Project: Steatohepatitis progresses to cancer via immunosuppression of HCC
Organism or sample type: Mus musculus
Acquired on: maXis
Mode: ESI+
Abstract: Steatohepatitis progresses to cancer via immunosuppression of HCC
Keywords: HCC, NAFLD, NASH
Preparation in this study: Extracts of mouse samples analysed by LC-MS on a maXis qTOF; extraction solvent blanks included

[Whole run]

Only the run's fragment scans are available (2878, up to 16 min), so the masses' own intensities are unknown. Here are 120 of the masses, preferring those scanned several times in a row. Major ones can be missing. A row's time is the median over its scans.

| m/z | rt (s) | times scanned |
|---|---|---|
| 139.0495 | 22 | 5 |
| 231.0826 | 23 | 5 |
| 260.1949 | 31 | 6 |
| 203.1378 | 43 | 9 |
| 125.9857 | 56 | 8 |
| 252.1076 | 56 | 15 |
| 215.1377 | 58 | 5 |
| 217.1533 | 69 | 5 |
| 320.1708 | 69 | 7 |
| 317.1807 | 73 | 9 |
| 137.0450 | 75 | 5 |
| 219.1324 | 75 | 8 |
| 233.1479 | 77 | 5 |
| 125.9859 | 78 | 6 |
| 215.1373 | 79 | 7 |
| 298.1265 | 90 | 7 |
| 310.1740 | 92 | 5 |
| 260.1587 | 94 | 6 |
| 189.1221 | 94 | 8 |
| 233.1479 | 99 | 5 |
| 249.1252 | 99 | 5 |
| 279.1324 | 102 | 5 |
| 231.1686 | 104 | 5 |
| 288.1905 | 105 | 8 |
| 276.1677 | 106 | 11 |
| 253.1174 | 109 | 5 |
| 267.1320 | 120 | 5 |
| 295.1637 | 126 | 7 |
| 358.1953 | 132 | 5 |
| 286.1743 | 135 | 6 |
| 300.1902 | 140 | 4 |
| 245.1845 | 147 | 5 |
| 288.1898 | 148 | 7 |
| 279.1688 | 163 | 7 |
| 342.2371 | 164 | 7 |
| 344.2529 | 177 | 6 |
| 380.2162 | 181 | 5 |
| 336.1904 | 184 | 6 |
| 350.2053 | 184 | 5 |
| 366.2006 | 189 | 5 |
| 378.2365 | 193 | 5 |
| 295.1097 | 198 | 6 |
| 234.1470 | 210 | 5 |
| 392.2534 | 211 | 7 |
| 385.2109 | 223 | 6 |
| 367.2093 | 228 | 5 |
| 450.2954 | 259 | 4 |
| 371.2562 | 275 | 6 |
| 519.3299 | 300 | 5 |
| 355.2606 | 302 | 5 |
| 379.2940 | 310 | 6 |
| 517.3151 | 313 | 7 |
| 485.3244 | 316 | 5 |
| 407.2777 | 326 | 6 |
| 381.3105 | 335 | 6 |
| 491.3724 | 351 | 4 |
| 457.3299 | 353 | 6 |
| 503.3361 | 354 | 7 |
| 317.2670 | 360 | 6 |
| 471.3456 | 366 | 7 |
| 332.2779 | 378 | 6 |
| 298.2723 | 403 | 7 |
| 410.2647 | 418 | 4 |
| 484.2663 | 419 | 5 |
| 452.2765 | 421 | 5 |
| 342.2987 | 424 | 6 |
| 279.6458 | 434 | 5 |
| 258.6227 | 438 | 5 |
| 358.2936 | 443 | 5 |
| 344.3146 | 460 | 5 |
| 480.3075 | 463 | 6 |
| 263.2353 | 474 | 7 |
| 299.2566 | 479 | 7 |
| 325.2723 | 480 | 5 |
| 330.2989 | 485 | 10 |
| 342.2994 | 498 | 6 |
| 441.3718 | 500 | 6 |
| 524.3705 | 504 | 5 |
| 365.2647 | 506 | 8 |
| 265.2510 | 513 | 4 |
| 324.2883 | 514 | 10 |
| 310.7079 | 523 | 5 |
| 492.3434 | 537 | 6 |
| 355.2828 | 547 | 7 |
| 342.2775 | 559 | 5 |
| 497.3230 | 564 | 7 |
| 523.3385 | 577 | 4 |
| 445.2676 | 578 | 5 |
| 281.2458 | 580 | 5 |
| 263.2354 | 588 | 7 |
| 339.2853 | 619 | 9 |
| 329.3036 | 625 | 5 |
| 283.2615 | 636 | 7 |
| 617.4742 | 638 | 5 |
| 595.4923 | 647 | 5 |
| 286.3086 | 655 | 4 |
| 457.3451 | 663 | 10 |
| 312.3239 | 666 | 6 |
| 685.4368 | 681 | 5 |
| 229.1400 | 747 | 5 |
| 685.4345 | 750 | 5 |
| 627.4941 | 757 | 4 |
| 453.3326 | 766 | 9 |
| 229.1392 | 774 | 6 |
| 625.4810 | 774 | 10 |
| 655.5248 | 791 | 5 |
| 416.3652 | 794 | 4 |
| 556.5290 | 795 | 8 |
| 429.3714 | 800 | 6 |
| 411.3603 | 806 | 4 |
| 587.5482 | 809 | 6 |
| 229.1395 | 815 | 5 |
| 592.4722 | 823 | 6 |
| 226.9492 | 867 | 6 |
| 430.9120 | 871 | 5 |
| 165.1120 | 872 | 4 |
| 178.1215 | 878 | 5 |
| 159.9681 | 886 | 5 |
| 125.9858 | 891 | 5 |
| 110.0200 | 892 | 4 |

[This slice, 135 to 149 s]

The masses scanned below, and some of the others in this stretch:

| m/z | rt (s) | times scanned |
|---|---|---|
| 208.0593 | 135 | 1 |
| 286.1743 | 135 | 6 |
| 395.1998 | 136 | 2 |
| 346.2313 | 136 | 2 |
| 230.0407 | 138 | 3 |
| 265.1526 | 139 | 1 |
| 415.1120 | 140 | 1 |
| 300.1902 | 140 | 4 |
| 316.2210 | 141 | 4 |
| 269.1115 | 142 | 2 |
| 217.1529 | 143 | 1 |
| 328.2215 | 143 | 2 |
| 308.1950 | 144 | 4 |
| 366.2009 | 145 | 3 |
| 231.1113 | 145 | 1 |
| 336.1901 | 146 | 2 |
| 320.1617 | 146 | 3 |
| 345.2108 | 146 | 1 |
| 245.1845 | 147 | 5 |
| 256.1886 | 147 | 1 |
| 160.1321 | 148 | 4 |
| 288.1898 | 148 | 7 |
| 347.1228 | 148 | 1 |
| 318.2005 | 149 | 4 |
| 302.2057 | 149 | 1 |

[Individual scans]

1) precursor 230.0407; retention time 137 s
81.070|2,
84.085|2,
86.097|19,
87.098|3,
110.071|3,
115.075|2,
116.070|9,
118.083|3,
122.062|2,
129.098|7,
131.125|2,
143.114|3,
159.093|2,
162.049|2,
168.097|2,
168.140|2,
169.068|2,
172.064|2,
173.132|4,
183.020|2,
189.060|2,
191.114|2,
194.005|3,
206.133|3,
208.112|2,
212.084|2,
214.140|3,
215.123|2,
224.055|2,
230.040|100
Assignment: Composition C10H9NNaO4+; not identified further. Another ion of the same compound would help confirm this.

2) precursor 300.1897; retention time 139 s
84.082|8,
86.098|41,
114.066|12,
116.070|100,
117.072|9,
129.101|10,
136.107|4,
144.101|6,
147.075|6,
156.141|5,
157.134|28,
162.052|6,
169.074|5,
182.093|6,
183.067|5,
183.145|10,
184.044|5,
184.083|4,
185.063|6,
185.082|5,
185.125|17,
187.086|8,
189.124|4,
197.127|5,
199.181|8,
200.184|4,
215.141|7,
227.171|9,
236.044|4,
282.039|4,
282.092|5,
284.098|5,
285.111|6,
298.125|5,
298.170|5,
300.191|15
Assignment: Ion formula probably C14H26N3O4+. Class: Carboxylic acids and derivatives.
Peak formulas, by exact mass:
- 84.082 = C5H10N+
- 114.066 = C4H8N3O+
- 116.070 = C5H10NO2+
- 129.101 = C6H13N2O+
- 136.107 = C4H14N3O2+
- 144.101 = C7H14NO2+
- 147.075 = C5H11N2O3+
- 157.134 = C8H17N2O+
- 169.074 = C11H9N2+
- 187.086 = C11H11N2O+
- 189.124 = C8H17N2O3+
- 197.127 = C10H17N2O2+
- 300.191 = precursor
Possible structures for C14H25N3O4 [M+H]+ (probability):
- Leu-Ala-Pro, CC(C)CC(N)C(=O)NC(C)C(=O)N1CCCC1C(=O)O, p=0.19
- Ala-Leu-Pro, CC(C)CC(NC(=O)C(C)N)C(=O)N1CCCC1C(=O)O, p=0.11
- Ile-Ala-Pro, CCC(C)C(N)C(=O)NC(C)C(=O)N1CCCC1C(=O)O, p=0.09
- Ala-Ile-Pro, CCC(C)C(NC(=O)C(C)N)C(=O)N1CCCC1C(=O)O, p=0.08
- other, p=0.53

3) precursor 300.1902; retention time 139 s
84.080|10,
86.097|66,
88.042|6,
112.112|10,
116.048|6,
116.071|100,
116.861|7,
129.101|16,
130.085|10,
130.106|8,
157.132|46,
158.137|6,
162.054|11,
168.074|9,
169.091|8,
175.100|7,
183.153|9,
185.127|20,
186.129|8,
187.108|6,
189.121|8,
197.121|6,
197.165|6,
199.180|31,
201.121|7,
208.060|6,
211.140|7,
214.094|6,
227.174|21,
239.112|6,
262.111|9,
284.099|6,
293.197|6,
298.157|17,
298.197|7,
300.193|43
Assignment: Ion formula probably C14H26N3O4+.
Peak formulas, by exact mass:
- 84.080 = C5H10N+
- 86.097 = C5H12N+
- 112.112 = C7H14N+
- 116.048 = C8H6N+
- 116.071 = C5H10NO2+
- 129.101 = C6H13N2O+
- 130.085 = C6H12NO2+
- 157.132 = C8H17N2O+
- 162.054 = C9H8NO2+
- 185.127 = C9H17N2O2+
- 197.165 = C11H21N2O+
- 199.180 = C11H23N2O+
- 201.121 = C9H17N2O3+ (C5H9NO lost)
- 227.174 = C12H23N2O2+ (C2H3NO2 lost)
- 300.193 = precursor
Possible structures for C14H25N3O4 [M+H]+ (probability):
- Leu-Ala-Pro, CC(C)CC(N)C(=O)NC(C)C(=O)N1CCCC1C(=O)O, p=0.18
- Ile-Ala-Pro, CCC(C)C(N)C(=O)NC(C)C(=O)N1CCCC1C(=O)O, p=0.11
- Ala-Ile-Pro, CCC(C)C(NC(=O)C(C)N)C(=O)N1CCCC1C(=O)O, p=0.10
- Ala-Leu-Pro, CC(C)CC(NC(=O)C(C)N)C(=O)N1CCCC1C(=O)O, p=0.05
- other, p=0.56

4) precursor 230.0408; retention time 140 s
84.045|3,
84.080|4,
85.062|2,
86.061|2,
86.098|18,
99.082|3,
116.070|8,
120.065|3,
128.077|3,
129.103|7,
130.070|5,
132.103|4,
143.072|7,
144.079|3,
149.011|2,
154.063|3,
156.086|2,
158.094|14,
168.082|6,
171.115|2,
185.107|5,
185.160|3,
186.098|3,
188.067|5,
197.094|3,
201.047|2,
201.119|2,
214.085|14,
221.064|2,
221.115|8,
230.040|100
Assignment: Composition C10H9NNaO4+; not identified further. Another ion of the same compound would help confirm this.

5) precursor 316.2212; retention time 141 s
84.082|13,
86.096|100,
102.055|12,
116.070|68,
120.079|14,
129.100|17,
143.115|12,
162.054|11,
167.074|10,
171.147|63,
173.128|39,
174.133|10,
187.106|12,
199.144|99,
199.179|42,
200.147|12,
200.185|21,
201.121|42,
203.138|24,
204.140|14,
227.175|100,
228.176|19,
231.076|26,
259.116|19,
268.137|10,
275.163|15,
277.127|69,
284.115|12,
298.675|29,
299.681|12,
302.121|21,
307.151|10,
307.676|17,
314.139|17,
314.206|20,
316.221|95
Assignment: Likely formula C15H29N3O4 ([M+H]+, ion C15H30N3O4+).
Peak formulas, by exact mass:
- 86.096 = C5H12N+
- 102.055 = C4H8NO2+
- 116.070 = C5H10NO2+
- 120.079 = C8H10N+
- 162.054 = C9H8NO2+
- 171.147 = C9H19N2O+
- 173.128 = C8H17N2O2+
- 187.106 = C8H15N2O3+
- 199.144 = C10H19N2O2+
- 199.179 = C11H23N2O+
- 201.121 = C9H17N2O3+
- 203.138 = C9H19N2O3+
- 227.175 = C12H23N2O2+ (C3H7NO2 lost)
- 316.221 = precursor

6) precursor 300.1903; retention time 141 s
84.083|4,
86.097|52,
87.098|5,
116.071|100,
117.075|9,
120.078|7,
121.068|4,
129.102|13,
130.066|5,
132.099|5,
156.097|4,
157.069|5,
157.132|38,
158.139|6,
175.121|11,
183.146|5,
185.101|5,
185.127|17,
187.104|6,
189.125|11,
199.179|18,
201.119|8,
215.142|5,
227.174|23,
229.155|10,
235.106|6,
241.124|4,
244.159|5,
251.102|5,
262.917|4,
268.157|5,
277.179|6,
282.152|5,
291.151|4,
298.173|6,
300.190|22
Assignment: Likely formula C14H25N3O4 ([M+H]+, ion C14H26N3O4+).
Peak formulas, by exact mass:
- 86.097 = C5H12N+
- 116.071 = C5H10NO2+
- 129.102 = C6H13N2O+
- 157.132 = C8H17N2O+
- 175.121 = C11H15N2+
- 185.127 = C9H17N2O2+
- 199.179 = C11H23N2O+
- 227.174 = C12H23N2O2+ (C2H3NO2 lost)
- 229.155 = C11H21N2O3+ (C3H5NO lost)
- 300.190 = precursor

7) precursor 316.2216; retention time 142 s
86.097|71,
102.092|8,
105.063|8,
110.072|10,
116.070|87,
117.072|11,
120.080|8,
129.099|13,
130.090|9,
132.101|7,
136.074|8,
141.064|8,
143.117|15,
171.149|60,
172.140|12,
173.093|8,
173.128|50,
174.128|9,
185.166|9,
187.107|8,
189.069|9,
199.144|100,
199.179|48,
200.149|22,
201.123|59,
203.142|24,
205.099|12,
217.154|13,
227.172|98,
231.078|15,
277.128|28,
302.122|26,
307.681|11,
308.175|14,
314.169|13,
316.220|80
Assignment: Likely formula C15H29N3O4 ([M+H]+, ion C15H30N3O4+).
Peak formulas, by exact mass:
- 86.097 = C5H12N+
- 102.092 = C5H12NO+
- 116.070 = C5H10NO2+
- 120.080 = C8H10N+
- 132.101 = C6H14NO2+
- 136.074 = C8H10NO+
- 141.064 = C6H9N2O2+
- 143.117 = C7H15N2O+
- 171.149 = C9H19N2O+
- 173.128 = C8H17N2O2+
- 187.107 = C8H15N2O3+
- 199.144 = C10H19N2O2+
- 199.179 = C11H23N2O+
- 201.123 = C9H17N2O3+
- 203.142 = C14H19O+
- 217.154 = C10H21N2O3+ (C5H9NO lost)
- 227.172 = C12H23N2O2+ (C3H7NO2 lost)
- 316.220 = precursor

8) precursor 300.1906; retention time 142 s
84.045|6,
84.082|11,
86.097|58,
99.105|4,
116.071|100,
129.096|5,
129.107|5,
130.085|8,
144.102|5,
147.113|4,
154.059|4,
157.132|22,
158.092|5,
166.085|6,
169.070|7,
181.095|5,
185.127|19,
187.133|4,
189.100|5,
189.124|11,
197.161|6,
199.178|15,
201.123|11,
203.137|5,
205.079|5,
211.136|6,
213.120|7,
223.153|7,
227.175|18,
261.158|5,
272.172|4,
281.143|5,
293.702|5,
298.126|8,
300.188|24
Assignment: Ion formula probably C14H26N3O4+. Class: Carboxylic acids and derivatives.
Peak formulas, by exact mass:
- 84.045 = C4H6NO+
- 86.097 = C5H12N+
- 116.071 = C5H10NO2+
- 130.085 = C6H12NO2+
- 144.102 = C7H14NO2+
- 147.113 = C6H15N2O2+
- 157.132 = C8H17N2O+
- 158.092 = C6H12N3O2+
- 166.085 = C9H12NO2+
- 181.095 = C9H13N2O2+
- 185.127 = C9H17N2O2+
- 189.100 = C11H13N2O+
- 199.178 = C11H23N2O+
- 201.123 = C9H17N2O3+ (C5H9NO lost)
- 203.137 = C9H19N2O3+ (C5H7NO lost)
- 227.175 = C12H23N2O2+ (C2H3NO2 lost)
- 300.188 = precursor
Possible structures for C14H25N3O4 [M+H]+ (probability):
- Leu-Ala-Pro, CC(C)CC(N)C(=O)NC(C)C(=O)N1CCCC1C(=O)O, p=0.20
- Ala-Leu-Pro, CC(C)CC(NC(=O)C(C)N)C(=O)N1CCCC1C(=O)O, p=0.10
- Ala-Ile-Pro, CCC(C)C(NC(=O)C(C)N)C(=O)N1CCCC1C(=O)O, p=0.09
- Ile-Ala-Pro, CCC(C)C(N)C(=O)NC(C)C(=O)N1CCCC1C(=O)O, p=0.08
- other, p=0.53

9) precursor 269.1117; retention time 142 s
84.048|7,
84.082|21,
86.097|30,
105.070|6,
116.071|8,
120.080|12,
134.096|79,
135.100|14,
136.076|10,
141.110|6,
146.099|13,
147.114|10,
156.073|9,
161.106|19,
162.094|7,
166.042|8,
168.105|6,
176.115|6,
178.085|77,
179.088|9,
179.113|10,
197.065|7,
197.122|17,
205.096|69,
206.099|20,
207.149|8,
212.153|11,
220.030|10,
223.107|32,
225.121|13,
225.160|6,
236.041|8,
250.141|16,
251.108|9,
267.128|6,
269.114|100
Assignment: Likely formula C12H16N2O5 ([M+H]+, ion C12H17N2O5+). Class: Carboxylic acids and derivatives.
Peak formulas, by exact mass:
- 84.082 = C5H10N+
- 86.097 = C5H12N+
- 105.070 = C8H9+
- 116.071 = C5H10NO2+
- 120.080 = C8H10N+
- 134.096 = C9H12N+
- 136.076 = C8H10NO+
- 161.106 = C10H13N2+
- 178.085 = C10H12NO2+ (C2H5NO3 lost)
- 205.096 = C11H13N2O2+ (CH2O2 + H2O lost)
- 223.107 = C11H15N2O3+ (CH2O2 lost)
- 225.121 = C11H17N2O3+ (CO2 lost)
- 269.114 = precursor
Possible structures for C12H16N2O5 [M+H]+ (probability):
- NC(CCCCn1c(C=O)ccc1C(=O)O)C(=O)O (in silico), p=0.18
- other, p=0.82

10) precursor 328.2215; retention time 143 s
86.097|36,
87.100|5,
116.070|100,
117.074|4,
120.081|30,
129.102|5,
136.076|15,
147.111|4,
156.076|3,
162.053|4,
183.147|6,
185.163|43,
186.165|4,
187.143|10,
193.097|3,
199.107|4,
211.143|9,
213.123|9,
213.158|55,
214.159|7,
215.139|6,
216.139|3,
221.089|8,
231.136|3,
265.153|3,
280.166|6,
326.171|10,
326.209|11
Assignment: Likely formula C16H29N3O4 ([M+H]+, ion C16H30N3O4+).
Peak formulas, by exact mass:
- 86.097 = C5H12N+
- 116.070 = C5H10NO2+
- 120.081 = C8H10N+
- 129.102 = C6H13N2O+
- 136.076 = C8H10NO+
- 183.147 = C10H19N2O+
- 185.163 = C10H21N2O+
- 187.143 = C9H19N2O2+
- 211.143 = C11H19N2O2+
- 213.123 = C10H17N2O3+
- 213.158 = C11H21N2O2+
- 215.139 = C10H19N2O3+
Possible structures for C16H29N3O4 [M+H]+ (probability):
- Val-Leu-Pro, CC(C)CC(NC(=O)C(N)C(C)C)C(=O)N1CCCC1C(=O)O, p=0.04
- Leu-Val-Pro, CC(C)CC(N)C(=O)NC(C(=O)N1CCCC1C(=O)O)C(C)C, p=0.04
- Val-Ile-Pro, CCC(C)C(NC(=O)C(N)C(C)C)C(=O)N1CCCC1C(=O)O, p=0.03
- Ile-Val-Pro, CCC(C)C(N)C(=O)NC(C(=O)N1CCCC1C(=O)O)C(C)C, p=0.03
- other, p=0.86

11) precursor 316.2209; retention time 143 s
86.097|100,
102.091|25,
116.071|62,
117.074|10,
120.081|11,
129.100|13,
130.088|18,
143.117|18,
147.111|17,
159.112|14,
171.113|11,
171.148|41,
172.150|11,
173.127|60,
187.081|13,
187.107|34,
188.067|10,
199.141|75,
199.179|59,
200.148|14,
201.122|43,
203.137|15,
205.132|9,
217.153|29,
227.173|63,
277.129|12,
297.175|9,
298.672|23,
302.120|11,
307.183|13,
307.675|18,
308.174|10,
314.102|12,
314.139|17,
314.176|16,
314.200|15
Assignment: Fragments with one fitting formula: 116.071 C5H10NO2+, 86.097 C5H12N+. Candidate ion formulas, none certain: C15H30N3O4+, score 0.31.

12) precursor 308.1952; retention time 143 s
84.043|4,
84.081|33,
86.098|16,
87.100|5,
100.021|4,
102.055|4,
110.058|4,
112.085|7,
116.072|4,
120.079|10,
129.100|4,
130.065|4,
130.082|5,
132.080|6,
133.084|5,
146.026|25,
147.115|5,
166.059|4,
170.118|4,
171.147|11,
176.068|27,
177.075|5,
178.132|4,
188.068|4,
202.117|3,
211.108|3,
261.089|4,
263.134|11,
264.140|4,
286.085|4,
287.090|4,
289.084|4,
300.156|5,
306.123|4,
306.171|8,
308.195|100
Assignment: Ion formula probably C16H26N3O3+.

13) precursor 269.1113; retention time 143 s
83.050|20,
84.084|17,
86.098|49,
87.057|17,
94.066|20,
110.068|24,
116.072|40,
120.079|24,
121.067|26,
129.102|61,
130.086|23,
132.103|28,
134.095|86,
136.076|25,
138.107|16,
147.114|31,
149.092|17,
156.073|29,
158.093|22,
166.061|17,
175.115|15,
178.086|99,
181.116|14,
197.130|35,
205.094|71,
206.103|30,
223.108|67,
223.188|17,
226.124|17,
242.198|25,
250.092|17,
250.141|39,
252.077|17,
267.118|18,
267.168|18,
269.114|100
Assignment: Neutral losses: CH2O2 + H2O to 205.094. Candidate ion formulas, none certain: C12H17N2O5+, score 0.76. Top candidate: [M+H]+ of C12H16N2O5. Assuming C12H17N2O5+: assigned product ions: 223.108 C11H15N2O3+, 205.094 C11H13N2O2+, 178.086 C10H12NO2+, 149.092 C5H13N2O3+, 136.076 C8H10NO+, 134.095 C9H12N+, 130.086 C6H12NO2+, 129.102 C6H13N2O+, 120.079 C8H10N+, 94.066 C6H8N+, 83.050 C5H7O+.

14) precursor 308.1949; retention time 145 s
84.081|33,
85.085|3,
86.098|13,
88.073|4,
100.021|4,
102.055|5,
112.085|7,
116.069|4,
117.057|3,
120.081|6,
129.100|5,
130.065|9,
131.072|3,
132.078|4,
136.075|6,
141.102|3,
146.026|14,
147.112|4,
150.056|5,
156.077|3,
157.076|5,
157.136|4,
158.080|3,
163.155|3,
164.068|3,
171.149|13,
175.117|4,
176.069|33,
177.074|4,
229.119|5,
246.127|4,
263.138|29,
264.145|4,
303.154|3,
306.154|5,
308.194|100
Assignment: Ion formula probably C16H26N3O3+.
Peak formulas, by exact mass:
- 84.081 = C5H10N+
- 102.055 = C4H8NO2+
- 112.085 = C5H10N3+
- 116.069 = C5H10NO2+
- 120.081 = C8H10N+
- 129.100 = C6H13N2O+
- 130.065 = C9H8N+
- 136.075 = C8H10NO+
- 141.102 = C7H13N2O+
- 147.112 = C6H15N2O2+
- 156.077 = C6H10N3O2+
- 157.076 = C10H9N2+
- 158.080 = C7H12NO3+
- 171.149 = C9H19N2O+
- 176.069 = C10H10NO2+
- 263.138 = C14H19N2O3+ (C2H7N lost)
- 308.194 = precursor

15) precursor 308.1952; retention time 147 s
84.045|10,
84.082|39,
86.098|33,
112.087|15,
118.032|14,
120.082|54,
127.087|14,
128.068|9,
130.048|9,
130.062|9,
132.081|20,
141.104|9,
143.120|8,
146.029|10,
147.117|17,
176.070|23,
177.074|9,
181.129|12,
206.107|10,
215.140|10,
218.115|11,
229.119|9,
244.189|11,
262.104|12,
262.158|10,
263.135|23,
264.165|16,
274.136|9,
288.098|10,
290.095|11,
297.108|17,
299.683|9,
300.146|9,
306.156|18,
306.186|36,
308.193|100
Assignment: Ion formula probably C16H26N3O3+.

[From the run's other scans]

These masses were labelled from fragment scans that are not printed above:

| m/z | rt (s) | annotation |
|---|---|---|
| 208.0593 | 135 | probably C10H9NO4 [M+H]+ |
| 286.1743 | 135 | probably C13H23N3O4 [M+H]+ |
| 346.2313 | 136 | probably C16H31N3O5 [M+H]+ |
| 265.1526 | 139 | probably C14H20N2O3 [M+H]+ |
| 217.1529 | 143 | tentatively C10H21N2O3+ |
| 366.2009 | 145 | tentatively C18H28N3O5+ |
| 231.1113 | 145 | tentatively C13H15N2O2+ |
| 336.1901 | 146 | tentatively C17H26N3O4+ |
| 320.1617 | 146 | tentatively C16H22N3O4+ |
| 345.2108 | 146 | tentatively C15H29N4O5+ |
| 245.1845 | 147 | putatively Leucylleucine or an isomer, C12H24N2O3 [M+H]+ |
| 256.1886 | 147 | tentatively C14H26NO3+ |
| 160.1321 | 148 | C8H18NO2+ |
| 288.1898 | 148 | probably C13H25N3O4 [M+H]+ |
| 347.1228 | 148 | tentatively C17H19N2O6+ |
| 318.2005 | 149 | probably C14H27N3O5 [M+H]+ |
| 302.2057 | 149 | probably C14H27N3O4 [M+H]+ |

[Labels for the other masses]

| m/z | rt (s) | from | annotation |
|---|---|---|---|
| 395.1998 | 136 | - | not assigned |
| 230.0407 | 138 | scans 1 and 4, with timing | probably [M+Na]+ of the molecule that gives 208.0593 (C10H9NO4) |
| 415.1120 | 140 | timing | probably [2M+H]+ of the molecule that gives 208.0593 (C10H9NO4) |
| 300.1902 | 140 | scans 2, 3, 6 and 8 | probably C14H25N3O4 [M+H]+ |
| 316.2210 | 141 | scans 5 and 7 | probably C15H29N3O4 [M+H]+ |
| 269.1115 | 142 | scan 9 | probably C12H16N2O5 [M+H]+ |
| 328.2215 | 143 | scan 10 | probably C16H29N3O4 [M+H]+ |
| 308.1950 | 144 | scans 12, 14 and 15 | tentatively C16H26N3O3+ |

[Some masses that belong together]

- At 135 s, 3 masses probably come from one molecule, C10H9NO4: 208.0593 [M+H]+, 230.0407 [M+Na]+ and 415.1120 [2M+H]+.